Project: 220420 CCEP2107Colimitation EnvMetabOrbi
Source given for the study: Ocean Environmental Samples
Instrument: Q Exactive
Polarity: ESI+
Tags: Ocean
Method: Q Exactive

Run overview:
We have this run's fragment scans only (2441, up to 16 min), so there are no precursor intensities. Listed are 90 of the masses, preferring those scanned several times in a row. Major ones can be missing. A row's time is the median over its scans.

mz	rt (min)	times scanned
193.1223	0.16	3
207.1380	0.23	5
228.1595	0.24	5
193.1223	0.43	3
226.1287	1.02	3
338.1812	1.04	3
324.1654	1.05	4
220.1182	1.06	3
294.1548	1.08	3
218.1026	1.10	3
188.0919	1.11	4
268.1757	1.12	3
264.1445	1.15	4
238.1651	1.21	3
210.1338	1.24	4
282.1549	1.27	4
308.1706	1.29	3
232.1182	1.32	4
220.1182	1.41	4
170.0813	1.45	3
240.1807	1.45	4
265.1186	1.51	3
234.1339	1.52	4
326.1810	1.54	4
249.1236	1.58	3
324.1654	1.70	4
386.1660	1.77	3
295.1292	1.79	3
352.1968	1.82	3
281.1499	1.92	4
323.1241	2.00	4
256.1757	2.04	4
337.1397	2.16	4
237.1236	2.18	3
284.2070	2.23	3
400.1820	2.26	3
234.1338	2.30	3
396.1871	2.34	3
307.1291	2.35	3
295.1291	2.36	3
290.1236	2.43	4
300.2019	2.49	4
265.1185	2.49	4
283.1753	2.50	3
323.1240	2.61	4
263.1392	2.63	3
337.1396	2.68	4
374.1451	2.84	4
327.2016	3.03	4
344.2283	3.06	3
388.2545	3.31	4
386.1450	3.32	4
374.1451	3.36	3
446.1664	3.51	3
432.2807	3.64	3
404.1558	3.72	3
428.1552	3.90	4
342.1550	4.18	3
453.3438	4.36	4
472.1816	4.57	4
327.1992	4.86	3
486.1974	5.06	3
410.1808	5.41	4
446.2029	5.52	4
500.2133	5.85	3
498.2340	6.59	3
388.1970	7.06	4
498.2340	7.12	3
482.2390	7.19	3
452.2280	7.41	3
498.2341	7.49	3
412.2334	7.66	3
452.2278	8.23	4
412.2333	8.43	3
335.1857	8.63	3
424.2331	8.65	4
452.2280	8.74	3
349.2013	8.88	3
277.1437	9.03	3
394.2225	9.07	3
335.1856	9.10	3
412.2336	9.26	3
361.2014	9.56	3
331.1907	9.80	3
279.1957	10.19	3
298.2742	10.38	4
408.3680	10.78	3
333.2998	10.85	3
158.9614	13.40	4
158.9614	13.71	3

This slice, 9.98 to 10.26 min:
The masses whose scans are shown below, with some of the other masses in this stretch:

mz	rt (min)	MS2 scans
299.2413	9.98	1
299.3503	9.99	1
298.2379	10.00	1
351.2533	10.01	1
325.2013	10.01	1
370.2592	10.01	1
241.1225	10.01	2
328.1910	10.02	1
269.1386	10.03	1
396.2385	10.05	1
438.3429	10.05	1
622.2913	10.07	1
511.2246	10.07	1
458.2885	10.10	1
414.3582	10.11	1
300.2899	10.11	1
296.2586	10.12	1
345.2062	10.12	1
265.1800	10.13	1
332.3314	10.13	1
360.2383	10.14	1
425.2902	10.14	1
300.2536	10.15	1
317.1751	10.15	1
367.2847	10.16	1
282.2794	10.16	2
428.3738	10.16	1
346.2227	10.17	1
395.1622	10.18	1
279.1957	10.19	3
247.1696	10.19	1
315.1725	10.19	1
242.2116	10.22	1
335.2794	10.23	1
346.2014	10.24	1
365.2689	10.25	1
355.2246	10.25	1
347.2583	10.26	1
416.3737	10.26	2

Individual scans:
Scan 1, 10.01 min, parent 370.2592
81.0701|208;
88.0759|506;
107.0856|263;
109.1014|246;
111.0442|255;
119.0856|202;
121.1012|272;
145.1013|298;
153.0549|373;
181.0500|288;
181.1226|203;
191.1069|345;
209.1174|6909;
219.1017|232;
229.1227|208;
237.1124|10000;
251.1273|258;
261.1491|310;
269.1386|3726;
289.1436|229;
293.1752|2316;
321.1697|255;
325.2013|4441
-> Tentative composition C20H36NO5+. Confidence 0.58.
Annotated peaks: 325.2013 C18H29O5+ loss of C2H7N | 293.1752 C17H25O4+ | 269.1386 C14H21O5+ | 209.1174 C12H17O3+

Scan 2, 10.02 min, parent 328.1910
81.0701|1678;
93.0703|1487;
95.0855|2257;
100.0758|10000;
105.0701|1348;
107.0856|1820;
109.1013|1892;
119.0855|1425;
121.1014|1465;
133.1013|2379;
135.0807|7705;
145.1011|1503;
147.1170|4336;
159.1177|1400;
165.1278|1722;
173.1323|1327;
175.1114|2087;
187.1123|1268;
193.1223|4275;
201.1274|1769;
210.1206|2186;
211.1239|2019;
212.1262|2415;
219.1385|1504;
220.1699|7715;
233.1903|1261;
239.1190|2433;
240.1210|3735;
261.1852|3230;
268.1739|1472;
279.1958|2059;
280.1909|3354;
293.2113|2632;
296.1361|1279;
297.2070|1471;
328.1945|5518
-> Small ions: 173.1323 C13H17+, 165.1278 C11H17O+, 147.1170 C11H15+, 145.1011 C11H13+, 135.0807 C9H11O+, 133.1013 C10H13+, 121.1014 C9H13+, 119.0855 C9H11+, 109.1013 C8H13+, 107.0856 C8H11+, 105.0701 C8H9+, 100.0758 C5H10NO+, 95.0855 C7H11+, 93.0703 C7H9+, 81.0701 C6H9+. Candidate ion formulas, none certain: C20H26NO3+ 0.37.

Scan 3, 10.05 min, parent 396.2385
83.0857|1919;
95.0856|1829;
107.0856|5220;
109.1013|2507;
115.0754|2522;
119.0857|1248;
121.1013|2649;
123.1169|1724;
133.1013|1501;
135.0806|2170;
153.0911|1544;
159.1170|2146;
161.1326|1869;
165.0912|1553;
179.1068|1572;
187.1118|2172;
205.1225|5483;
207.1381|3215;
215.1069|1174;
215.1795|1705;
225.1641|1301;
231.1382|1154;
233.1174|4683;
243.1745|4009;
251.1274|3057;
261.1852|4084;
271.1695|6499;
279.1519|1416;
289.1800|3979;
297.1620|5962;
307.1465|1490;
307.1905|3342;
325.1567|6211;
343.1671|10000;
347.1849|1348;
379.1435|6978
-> C21H34NO6+; most likely C21H30O6 as [M+NH4]+. No structure assigned. A better scan would help confirm this. Confidence 0.92.
Annotated peaks: 347.1849 C20H27O5+ | 307.1905 C18H27O4+ loss of C3H7NO2 | 289.1800 C18H25O3+ | 271.1695 C18H23O2+ | 261.1852 C17H25O2+ | 251.1274 C14H19O4+ | 243.1745 C17H23O+ | 233.1174 C14H17O3+ | 231.1382 C15H19O2+ | 215.1795 C16H23+ | 215.1069 C14H15O2+ | 207.1381 C13H19O2+ | 205.1225 C13H17O2+ | 187.1118 C13H15O+ | 179.1068 C11H15O2+ | 165.0912 C10H13O2+ | 161.1326 C12H17+ | 159.1170 C12H15+ | 153.0911 C9H13O2+ | 135.0806 C9H11O+ | 133.1013 C10H13+ | 123.1169 C9H15+ | 121.1013 C9H13+ | 119.0857 C9H11+ | 115.0754 C6H11O2+ | 109.1013 C8H13+ | 107.0856 C8H11+ | 95.0856 C7H11+ | 83.0857 C6H11+

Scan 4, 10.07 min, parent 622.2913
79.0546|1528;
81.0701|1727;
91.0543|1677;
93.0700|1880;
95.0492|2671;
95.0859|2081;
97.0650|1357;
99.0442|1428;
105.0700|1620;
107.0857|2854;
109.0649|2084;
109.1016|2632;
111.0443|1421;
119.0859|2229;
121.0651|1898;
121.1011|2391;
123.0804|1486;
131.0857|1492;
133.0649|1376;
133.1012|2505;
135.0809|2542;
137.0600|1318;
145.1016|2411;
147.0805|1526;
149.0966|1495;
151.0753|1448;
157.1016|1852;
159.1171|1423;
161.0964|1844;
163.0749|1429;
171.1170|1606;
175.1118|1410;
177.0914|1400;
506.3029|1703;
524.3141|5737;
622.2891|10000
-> Neutral losses: H3PO4 to 524.3141. Small ions: 171.1170 C13H15+, 159.1171 C12H15+, 157.1016 C12H13+, 149.0966 C10H13O+, 145.1016 C11H13+, 137.0600 C8H9O2+, 135.0809 C9H11O+, 133.1012 C10H13+, 131.0857 C10H11+, 123.0804 C8H11O+, 121.1011 C9H13+, 121.0651 C8H9O+, 119.0859 C9H11+, 111.0443 C6H7O2+, 109.1016 C8H13+, 109.0649 C7H9O+, 107.0857 C8H11+, 105.0700 C8H9+, 99.0442 C5H7O2+, 97.0650 C6H9O+, 95.0859 C7H11+, 95.0492 C6H7O+, 93.0700 C7H9+, 91.0543 C7H7+, 81.0701 C6H9+, 79.0546 C6H7+.

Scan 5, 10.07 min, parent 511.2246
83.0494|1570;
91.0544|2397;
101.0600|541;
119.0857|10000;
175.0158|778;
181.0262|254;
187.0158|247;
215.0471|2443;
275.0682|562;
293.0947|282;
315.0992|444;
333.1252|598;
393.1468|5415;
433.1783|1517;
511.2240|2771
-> Tentative composition C29H36O6P+. Confidence 0.78.
Ranked candidates for C29H35O6P [M+H]+: 10% CC(C)(c1ccccc1)c1ccc(OP2(=O)OCC(CO)(CO)CO2)c(C(C)(C)c2ccccc2)c1 (in silico) | 90% something else
Annotated peaks: 511.2240 C29H36O6P+ precursor | 433.1783 C23H30O6P+ loss of C6H6 | 393.1468 C20H26O6P+ | 333.1252 C18H22O4P+ | 315.0992 C14H20O6P+ | 275.0682 C11H16O6P+ | 215.0471 C9H12O4P+ | 175.0158 C6H8O4P+ | 119.0857 C9H11+ | 101.0600 C5H9O2+ | 91.0544 C7H7+ | 83.0494 C5H7O+

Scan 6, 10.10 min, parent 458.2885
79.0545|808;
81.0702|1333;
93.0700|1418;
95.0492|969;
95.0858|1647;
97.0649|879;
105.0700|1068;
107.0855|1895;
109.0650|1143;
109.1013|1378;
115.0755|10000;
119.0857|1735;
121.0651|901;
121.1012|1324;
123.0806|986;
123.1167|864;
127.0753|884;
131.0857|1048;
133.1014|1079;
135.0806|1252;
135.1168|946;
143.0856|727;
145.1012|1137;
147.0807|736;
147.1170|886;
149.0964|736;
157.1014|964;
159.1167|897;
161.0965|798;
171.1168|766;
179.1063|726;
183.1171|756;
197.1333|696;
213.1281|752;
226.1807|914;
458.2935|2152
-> Small ions: 171.1168 C13H15+, 159.1167 C12H15+, 157.1014 C12H13+, 149.0964 C10H13O+, 147.1170 C11H15+, 145.1012 C11H13+, 143.0856 C11H11+, 135.1168 C10H15+, 135.0806 C9H11O+, 133.1014 C10H13+, 131.0857 C10H11+, 127.0753 C7H11O2+, 123.1167 C9H15+, 123.0806 C8H11O+, 121.1012 C9H13+, 121.0651 C8H9O+, 119.0857 C9H11+, 115.0755 C6H11O2+, 109.1013 C8H13+, 109.0650 C7H9O+, 107.0855 C8H11+, 105.0700 C8H9+, 97.0649 C6H9O+, 95.0858 C7H11+, 95.0492 C6H7O+, 93.0700 C7H9+, 81.0702 C6H9+, 79.0545 C6H7+. Candidate ion formulas, none certain: C20H45NO8P+ 0.10.

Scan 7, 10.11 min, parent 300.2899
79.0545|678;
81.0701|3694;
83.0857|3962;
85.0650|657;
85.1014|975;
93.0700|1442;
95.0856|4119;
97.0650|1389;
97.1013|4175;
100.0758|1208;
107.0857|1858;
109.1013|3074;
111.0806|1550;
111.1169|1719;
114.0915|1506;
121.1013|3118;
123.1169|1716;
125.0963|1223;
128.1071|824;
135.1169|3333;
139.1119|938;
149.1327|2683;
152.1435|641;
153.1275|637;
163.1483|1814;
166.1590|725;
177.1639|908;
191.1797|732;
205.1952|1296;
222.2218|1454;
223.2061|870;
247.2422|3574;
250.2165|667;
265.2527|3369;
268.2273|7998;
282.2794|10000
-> The ion is C18H38NO2+. Confidence 1.00.
Annotated peaks: 282.2794 C18H36NO+ loss of H2O | 265.2527 C18H33O+ loss of H2O + NH3 | 247.2422 C18H31+ loss of 2 H2O + NH3 | 223.2061 C15H27O+ | 222.2218 C15H28N+ | 205.1952 C15H25+ | 163.1483 C12H19+ | 153.1275 C10H17O+ | 152.1435 C10H18N+ | 149.1327 C11H17+ | 139.1119 C9H15O+ | 135.1169 C10H15+ | 128.1071 C7H14NO+ | 125.0963 C8H13O+ | 123.1169 C9H15+ | 121.1013 C9H13+ | 114.0915 C6H12NO+ | 111.1169 C8H15+ | 111.0806 C7H11O+ | 109.1013 C8H13+ | 107.0857 C8H11+ | 100.0758 C5H10NO+ | 97.1013 C7H13+ | 97.0650 C6H9O+ | 95.0856 C7H11+ | 93.0700 C7H9+ | 85.1014 C6H13+ | 85.0650 C5H9O+ | 83.0857 C6H11+ | 81.0701 C6H9+ | 79.0545 C6H7+

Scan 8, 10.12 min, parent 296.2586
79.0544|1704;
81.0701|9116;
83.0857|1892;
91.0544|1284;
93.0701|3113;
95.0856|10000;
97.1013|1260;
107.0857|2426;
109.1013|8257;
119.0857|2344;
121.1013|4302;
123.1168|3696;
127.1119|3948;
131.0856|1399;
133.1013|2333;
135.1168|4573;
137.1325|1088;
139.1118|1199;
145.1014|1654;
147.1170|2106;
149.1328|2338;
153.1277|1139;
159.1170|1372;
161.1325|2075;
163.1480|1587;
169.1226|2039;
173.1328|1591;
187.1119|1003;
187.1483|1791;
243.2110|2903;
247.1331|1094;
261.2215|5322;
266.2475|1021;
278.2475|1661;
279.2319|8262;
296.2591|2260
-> The ion is C18H34NO2+. Confidence 1.00.
Annotated peaks: 296.2591 C18H34NO2+ precursor | 279.2319 C18H31O2+ loss of NH3 | 278.2475 C18H32NO+ loss of H2O | 266.2475 C17H32NO+ loss of CH2O | 261.2215 C18H29O+ loss of H2O + NH3 | 243.2110 C18H27+ loss of 2 H2O + NH3 | 169.1226 C10H17O2+ | 163.1480 C12H19+ | 161.1325 C12H17+ | 159.1170 C12H15+ | 153.1277 C10H17O+ | 149.1328 C11H17+ | 147.1170 C11H15+ | 145.1014 C11H13+ | 139.1118 C9H15O+ | 137.1325 C10H17+ | 135.1168 C10H15+ | 133.1013 C10H13+ | 131.0856 C10H11+ | 127.1119 C8H15O+ | 123.1168 C9H15+ | 121.1013 C9H13+ | 119.0857 C9H11+ | 109.1013 C8H13+ | 107.0857 C8H11+ | 97.1013 C7H13+ | 95.0856 C7H11+ | 93.0701 C7H9+ | 91.0544 C7H7+ | 83.0857 C6H11+ | 81.0701 C6H9+ | 79.0544 C6H7+

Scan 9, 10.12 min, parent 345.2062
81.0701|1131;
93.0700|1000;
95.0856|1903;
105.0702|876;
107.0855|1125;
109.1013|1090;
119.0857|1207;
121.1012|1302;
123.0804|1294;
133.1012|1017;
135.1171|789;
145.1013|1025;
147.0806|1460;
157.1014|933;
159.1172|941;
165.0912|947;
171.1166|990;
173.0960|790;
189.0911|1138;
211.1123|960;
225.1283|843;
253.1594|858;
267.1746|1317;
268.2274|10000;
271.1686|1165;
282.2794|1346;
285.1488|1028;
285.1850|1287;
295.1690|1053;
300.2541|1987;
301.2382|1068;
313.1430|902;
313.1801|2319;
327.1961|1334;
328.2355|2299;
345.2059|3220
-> The ion is C21H29O4+. Confidence 0.98.
Ranked candidates for C21H28O4 [M+H]+: 31% 21-hydroxypregn-4-ene-3,11,20-trione, CC12CCC(=O)C=C1CCC1C2C(=O)CC2(C)C(C(=O)CO)CCC12 | 5% C=C1CCC(C)C(C)(CCC2=CC(=O)OC2)CC=CC=C1C(=O)OC | 64% something else
Annotated peaks: 345.2059 C21H29O4+ precursor | 327.1961 C21H27O3+ loss of H2O | 313.1801 C20H25O3+ loss of CH4O | 295.1690 C20H23O2+ | 285.1850 C19H25O2+ loss of C2H4O2 | 285.1488 C18H21O3+ loss of C3H8O | 271.1686 C18H23O2+ loss of C3H6O2 | 267.1746 C19H23O+ loss of C2H6O3 | 253.1594 C18H21O+ loss of C3H8O3 | 225.1283 C16H17O+ | 211.1123 C15H15O+ | 189.0911 C12H13O2+ | 173.0960 C12H13O+ | 171.1166 C13H15+ | 165.0912 C10H13O2+ | 159.1172 C12H15+ | 157.1014 C12H13+ | 147.0806 C10H11O+ | 145.1013 C11H13+ | 135.1171 C10H15+ | 133.1012 C10H13+ | 123.0804 C8H11O+ | 121.1012 C9H13+ | 119.0857 C9H11+ | 109.1013 C8H13+ | 107.0855 C8H11+ | 105.0702 C8H9+ | 95.0856 C7H11+ | 93.0700 C7H9+ | 81.0701 C6H9+

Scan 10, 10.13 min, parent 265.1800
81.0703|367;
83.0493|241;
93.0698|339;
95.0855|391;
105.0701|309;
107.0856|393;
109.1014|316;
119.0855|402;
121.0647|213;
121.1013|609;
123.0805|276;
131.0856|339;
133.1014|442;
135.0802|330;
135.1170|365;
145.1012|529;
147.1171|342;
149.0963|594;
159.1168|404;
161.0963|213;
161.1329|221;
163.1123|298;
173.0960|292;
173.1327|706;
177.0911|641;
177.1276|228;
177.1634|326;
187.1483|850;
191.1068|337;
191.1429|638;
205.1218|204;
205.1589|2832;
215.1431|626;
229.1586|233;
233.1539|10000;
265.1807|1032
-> C16H25O3+; most likely C16H24O3 as [M+H]+. No structure assigned. Confidence 0.89.
Annotated peaks: 265.1807 C16H25O3+ precursor | 233.1539 C15H21O2+ loss of CH4O | 215.1431 C15H19O+ | 205.1589 C14H21O+ loss of C2H4O2 | 191.1429 C13H19O+ loss of C3H6O2 | 187.1483 C14H19+ loss of C2H6O3 | 177.0911 C11H13O2+ loss of C5H12O | 173.1327 C13H17+ loss of C3H8O3 | 159.1168 C12H15+ | 149.0963 C10H13O+ | 145.1012 C11H13+ | 133.1014 C10H13+ | 121.1013 C9H13+ | 119.0855 C9H11+

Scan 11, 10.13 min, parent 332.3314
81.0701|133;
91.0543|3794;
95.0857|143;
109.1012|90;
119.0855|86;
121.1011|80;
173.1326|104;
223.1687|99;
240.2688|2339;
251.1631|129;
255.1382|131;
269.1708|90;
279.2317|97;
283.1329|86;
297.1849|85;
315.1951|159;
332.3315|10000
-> Benzyl-dimethyl-tetradecylammonium, CCCCCCCCCCCCCC[N+](C)(C)Cc1ccccc1 or a close isomer (C23H42N, [M]+). Confidence 0.94. Likely class: Benzene and substituted derivatives.
Annotated peaks: 332.3315 C23H42N+ precursor | 240.2688 C16H34N+ loss of C7H8 | 91.0543 C7H7+

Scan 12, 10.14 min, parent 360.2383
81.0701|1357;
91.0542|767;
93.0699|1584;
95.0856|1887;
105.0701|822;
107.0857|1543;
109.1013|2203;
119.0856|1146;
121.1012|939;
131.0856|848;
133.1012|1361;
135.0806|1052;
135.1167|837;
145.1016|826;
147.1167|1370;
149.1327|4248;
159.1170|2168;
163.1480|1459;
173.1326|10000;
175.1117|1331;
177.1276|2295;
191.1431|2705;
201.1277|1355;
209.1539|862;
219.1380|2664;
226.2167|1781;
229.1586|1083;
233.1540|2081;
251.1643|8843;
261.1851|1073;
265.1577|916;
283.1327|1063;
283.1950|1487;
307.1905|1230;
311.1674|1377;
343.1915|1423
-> C18H34NO6+; most likely C18H30O6 as [M+NH4]+. No structure assigned. Confidence 0.98.
Annotated peaks: 307.1905 C18H27O4+ loss of 2 H2O + NH3 | 261.1851 C17H25O2+ | 251.1643 C15H23O3+ | 233.1540 C15H21O2+ | 229.1586 C16H21O+ | 226.2167 C14H28NO+ | 209.1539 C13H21O2+ | 191.1431 C13H19O+ | 177.1276 C12H17O+ | 175.1117 C12H15O+ | 173.1326 C13H17+ | 163.1480 C12H19+ | 159.1170 C12H15+ | 149.1327 C11H17+ | 147.1167 C11H15+ | 145.1016 C11H13+ | 135.1167 C10H15+ | 135.0806 C9H11O+ | 133.1012 C10H13+ | 131.0856 C10H11+ | 121.1012 C9H13+ | 119.0856 C9H11+ | 109.1013 C8H13+ | 107.0857 C8H11+ | 105.0701 C8H9+ | 95.0856 C7H11+ | 93.0699 C7H9+ | 91.0542 C7H7+ | 81.0701 C6H9+

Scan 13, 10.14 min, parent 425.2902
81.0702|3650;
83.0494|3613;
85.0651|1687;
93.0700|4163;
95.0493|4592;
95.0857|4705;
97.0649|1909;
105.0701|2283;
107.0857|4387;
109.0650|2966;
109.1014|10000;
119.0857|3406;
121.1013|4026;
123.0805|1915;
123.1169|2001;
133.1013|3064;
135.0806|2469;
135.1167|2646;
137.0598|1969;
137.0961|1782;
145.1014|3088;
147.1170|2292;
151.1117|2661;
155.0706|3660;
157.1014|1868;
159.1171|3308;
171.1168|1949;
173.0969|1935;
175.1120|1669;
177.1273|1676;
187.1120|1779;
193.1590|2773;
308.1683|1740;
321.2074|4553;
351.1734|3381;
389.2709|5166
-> C24H41O6+; most likely C24H40O6 as [M+H]+. No structure assigned. Confidence 0.89.
Annotated peaks: 193.1590 C13H21O+ | 187.1120 C13H15O+ | 177.1273 C12H17O+ | 175.1120 C12H15O+ | 173.0969 C12H13O+ | 171.1168 C13H15+ | 159.1171 C12H15+ | 157.1014 C12H13+ | 155.0706 C8H11O3+ | 151.1117 C10H15O+ | 147.1170 C11H15+ | 145.1014 C11H13+ | 137.0961 C9H13O+ | 137.0598 C8H9O2+ | 135.1167 C10H15+ | 135.0806 C9H11O+ | 133.1013 C10H13+ | 123.1169 C9H15+ | 123.0805 C8H11O+ | 121.1013 C9H13+ | 119.0857 C9H11+ | 109.1014 C8H13+ | 109.0650 C7H9O+ | 107.0857 C8H11+ | 105.0701 C8H9+ | 97.0649 C6H9O+ | 95.0857 C7H11+ | 95.0493 C6H7O+ | 93.0700 C7H9+ | 85.0651 C5H9O+ | 83.0494 C5H7O+ | 81.0702 C6H9+

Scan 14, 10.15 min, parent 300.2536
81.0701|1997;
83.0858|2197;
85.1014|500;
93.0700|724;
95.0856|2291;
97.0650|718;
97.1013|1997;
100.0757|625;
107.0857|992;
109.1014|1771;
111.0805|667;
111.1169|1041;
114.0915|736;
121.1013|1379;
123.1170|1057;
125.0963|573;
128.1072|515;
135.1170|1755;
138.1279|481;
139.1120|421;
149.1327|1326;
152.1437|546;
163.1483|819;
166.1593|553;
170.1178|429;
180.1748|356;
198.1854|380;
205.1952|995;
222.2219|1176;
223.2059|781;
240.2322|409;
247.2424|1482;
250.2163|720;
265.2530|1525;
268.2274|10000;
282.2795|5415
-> The ion is C17H34NO3+. Confidence 1.00.
Annotated peaks: 268.2274 C16H30NO2+ loss of CH4O | 250.2163 C16H28NO+ | 240.2322 C15H30NO+ loss of C2H4O2 | 223.2059 C15H27O+ loss of C2H7NO2 | 222.2219 C15H28N+ loss of C2H6O3 | 205.1952 C15H25+ | 170.1178 C9H16NO2+ | 166.1593 C11H20N+ | 163.1483 C12H19+ | 152.1437 C10H18N+ | 149.1327 C11H17+ | 139.1120 C9H15O+ | 138.1279 C9H16N+ | 135.1170 C10H15+ | 128.1072 C7H14NO+ | 125.0963 C8H13O+ | 123.1170 C9H15+ | 121.1013 C9H13+ | 114.0915 C6H12NO+ | 111.1169 C8H15+ | 111.0805 C7H11O+ | 109.1014 C8H13+ | 107.0857 C8H11+ | 100.0757 C5H10NO+ | 97.1013 C7H13+ | 97.0650 C6H9O+ | 95.0856 C7H11+ | 93.0700 C7H9+ | 85.1014 C6H13+ | 83.0858 C6H11+ | 81.0701 C6H9+

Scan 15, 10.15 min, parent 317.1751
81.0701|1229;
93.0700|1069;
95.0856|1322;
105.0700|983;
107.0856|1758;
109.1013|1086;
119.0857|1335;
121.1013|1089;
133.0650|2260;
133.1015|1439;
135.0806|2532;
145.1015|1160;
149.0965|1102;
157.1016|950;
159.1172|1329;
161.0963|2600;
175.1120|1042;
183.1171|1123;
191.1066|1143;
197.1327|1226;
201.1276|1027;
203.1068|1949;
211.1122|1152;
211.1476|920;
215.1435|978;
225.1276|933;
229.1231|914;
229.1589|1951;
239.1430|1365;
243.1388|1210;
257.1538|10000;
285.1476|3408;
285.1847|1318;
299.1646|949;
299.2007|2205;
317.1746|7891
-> The ion is C19H25O4+. Confidence 1.00.
Annotated peaks: 317.1746 C19H25O4+ precursor | 299.1646 C19H23O3+ loss of H2O | 257.1538 C17H21O2+ loss of C2H4O2 | 243.1388 C16H19O2+ loss of C3H6O2 | 239.1430 C17H19O+ loss of C2H6O3 | 229.1589 C16H21O+ loss of C3H4O3 | 229.1231 C15H17O2+ loss of C4H8O2 | 225.1276 C16H17O+ loss of C3H8O3 | 215.1435 C15H19O+ | 211.1476 C16H19+ | 211.1122 C15H15O+ | 203.1068 C13H15O2+ | 201.1276 C14H17O+ | 197.1327 C15H17+ | 191.1066 C12H15O2+ | 183.1171 C14H15+ | 175.1120 C12H15O+ | 161.0963 C11H13O+ | 159.1172 C12H15+ | 157.1016 C12H13+ | 149.0965 C10H13O+ | 145.1015 C11H13+ | 135.0806 C9H11O+ | 133.1015 C10H13+ | 133.0650 C9H9O+ | 121.1013 C9H13+ | 119.0857 C9H11+ | 109.1013 C8H13+ | 107.0856 C8H11+ | 105.0700 C8H9+ | 95.0856 C7H11+ | 93.0700 C7H9+ | 81.0701 C6H9+

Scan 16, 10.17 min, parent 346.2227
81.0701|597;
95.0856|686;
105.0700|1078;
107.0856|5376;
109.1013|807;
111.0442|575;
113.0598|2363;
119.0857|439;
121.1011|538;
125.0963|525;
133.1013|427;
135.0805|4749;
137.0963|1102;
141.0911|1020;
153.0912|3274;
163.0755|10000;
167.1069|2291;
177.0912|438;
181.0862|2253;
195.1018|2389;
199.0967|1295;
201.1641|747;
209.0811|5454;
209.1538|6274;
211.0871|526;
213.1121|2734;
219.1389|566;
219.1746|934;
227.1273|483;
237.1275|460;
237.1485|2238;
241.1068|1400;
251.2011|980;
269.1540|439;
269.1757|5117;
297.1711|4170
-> C17H32NO6+; most likely C17H28O6 as [M+NH4]+. No structure assigned. Confidence 0.99.
Annotated peaks: 269.1757 C15H25O4+ loss of C2H7NO2 | 251.2011 C16H27O2+ loss of CH5NO4 | 237.1485 C14H21O3+ | 227.1273 C12H19O4+ | 219.1746 C15H23O+ | 219.1389 C14H19O2+ | 213.1121 C11H17O4+ | 209.1538 C13H21O2+ | 201.1641 C15H21+ | 199.0967 C10H15O4+ | 181.0862 C10H13O3+ | 177.0912 C11H13O2+ | 167.1069 C10H15O2+ | 163.0755 C10H11O2+ | 153.0912 C9H13O2+ | 141.0911 C8H13O2+ | 137.0963 C9H13O+ | 135.0805 C9H11O+ | 133.1013 C10H13+ | 125.0963 C8H13O+ | 121.1011 C9H13+ | 119.0857 C9H11+ | 113.0598 C6H9O2+ | 111.0442 C6H7O2+ | 109.1013 C8H13+ | 107.0856 C8H11+ | 105.0700 C8H9+ | 95.0856 C7H11+ | 81.0701 C6H9+

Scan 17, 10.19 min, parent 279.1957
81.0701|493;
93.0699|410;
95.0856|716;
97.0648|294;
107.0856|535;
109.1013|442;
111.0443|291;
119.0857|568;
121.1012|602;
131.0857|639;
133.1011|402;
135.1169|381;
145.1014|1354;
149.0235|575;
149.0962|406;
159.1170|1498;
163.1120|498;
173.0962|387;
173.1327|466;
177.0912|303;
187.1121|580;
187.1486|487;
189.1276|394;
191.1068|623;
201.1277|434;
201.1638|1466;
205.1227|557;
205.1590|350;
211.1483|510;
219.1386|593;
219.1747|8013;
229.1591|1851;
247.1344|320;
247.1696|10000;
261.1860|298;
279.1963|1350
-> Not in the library, but it fragments like Methyl jasmonate (CCC=CCC1C(=O)CCC1CC(=O)OC) offset by +54.0470 = +C4H6. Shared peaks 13, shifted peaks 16. So [M+H]+ of C17H26O3. The formula is firmer than the structure.
Annotated peaks: 279.1963 C17H27O3+ precursor | 261.1860 C17H25O2+ loss of H2O | 247.1696 C16H23O2+ loss of CH4O | 229.1591 C16H21O+ | 219.1747 C15H23O+ loss of C2H4O2 | 219.1386 C14H19O2+ loss of C3H8O | 205.1590 C14H21O+ loss of C3H6O2 | 205.1227 C13H17O2+ loss of C4H10O | 201.1638 C15H21+ loss of C2H6O3 | 191.1068 C12H15O2+ loss of C5H12O | 189.1276 C13H17O+ loss of C4H10O2 | 187.1486 C14H19+ loss of C3H8O3 | 173.1327 C13H17+ | 163.1120 C11H15O+ | 159.1170 C12H15+ | 149.0962 C10H13O+ | 145.1014 C11H13+ | 135.1169 C10H15+ | 133.1011 C10H13+ | 131.0857 C10H11+ | 121.1012 C9H13+ | 119.0857 C9H11+ | 109.1013 C8H13+ | 107.0856 C8H11+ | 97.0648 C6H9O+ | 95.0856 C7H11+ | 93.0699 C7H9+ | 81.0701 C6H9+

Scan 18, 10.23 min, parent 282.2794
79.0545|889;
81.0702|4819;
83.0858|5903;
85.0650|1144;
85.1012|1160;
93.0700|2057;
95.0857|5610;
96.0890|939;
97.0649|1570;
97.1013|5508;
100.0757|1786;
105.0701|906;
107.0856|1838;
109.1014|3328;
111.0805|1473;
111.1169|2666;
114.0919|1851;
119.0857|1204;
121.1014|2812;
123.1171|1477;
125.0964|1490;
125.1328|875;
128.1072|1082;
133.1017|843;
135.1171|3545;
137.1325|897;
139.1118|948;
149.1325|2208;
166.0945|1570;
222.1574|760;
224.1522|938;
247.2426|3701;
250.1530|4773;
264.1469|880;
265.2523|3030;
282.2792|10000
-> Tentatively the lipid FA 18:1 amide (C18H35NO, [M+H]+). Confidence 0.50.
Annotated peaks: 282.2792 C18H36NO+ precursor | 265.2523 C18H33O+ loss of NH3 | 247.2426 C18H31+ loss of H2O + NH3 | 149.1325 C11H17+ | 139.1118 C9H15O+ | 137.1325 C10H17+ | 135.1171 C10H15+ | 133.1017 C10H13+ | 128.1072 C7H14NO+ | 125.1328 C9H17+ | 125.0964 C8H13O+ | 123.1171 C9H15+ | 121.1014 C9H13+ | 119.0857 C9H11+ | 114.0919 C6H12NO+ | 111.1169 C8H15+ | 111.0805 C7H11O+ | 109.1014 C8H13+ | 107.0856 C8H11+ | 105.0701 C8H9+ | 100.0757 C5H10NO+ | 97.1013 C7H13+ | 97.0649 C6H9O+ | 95.0857 C7H11+ | 93.0700 C7H9+ | 85.1012 C6H13+ | 85.0650 C5H9O+ | 83.0858 C6H11+ | 81.0702 C6H9+ | 79.0545 C6H7+

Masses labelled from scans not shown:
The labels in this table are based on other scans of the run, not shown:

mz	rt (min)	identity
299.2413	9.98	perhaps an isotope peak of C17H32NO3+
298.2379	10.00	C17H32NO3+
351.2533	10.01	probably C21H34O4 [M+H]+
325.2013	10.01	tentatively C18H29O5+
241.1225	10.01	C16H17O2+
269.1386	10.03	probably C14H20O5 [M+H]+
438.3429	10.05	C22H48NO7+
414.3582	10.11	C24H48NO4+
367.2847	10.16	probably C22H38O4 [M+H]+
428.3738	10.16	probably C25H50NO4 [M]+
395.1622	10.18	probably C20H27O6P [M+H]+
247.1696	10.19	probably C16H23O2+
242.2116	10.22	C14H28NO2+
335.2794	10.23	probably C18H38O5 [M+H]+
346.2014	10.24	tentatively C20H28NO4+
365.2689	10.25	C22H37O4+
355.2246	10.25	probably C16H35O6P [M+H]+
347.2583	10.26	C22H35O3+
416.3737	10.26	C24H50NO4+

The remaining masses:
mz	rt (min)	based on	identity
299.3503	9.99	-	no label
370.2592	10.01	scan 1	tentatively C20H36NO5+
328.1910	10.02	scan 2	no label
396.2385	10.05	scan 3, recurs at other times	probably C21H30O6 [M+NH4]+ (perhaps background, or a peak's tail)
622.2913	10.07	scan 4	no label
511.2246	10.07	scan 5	tentatively C29H36O6P+
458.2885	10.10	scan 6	no label
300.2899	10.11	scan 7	C18H38NO2+
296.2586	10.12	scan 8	C18H34NO2+
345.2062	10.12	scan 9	C21H29O4+
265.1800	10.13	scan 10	probably C16H24O3 [M+H]+
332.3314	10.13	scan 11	Benzyl-dimethyl-tetradecylammonium or an isomer, C23H42N [M]+, usually a lab contaminant
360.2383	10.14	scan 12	probably C18H30O6 [M+NH4]+
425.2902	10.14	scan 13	probably C24H40O6 [M+H]+
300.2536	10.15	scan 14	C17H34NO3+
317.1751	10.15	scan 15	C19H25O4+
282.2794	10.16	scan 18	tentatively FA 18:1 amide, C18H35NO [M+H]+, usually a lab contaminant
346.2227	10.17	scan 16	probably C17H28O6 [M+NH4]+
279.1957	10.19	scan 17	probably C17H26O3 [M+H]+
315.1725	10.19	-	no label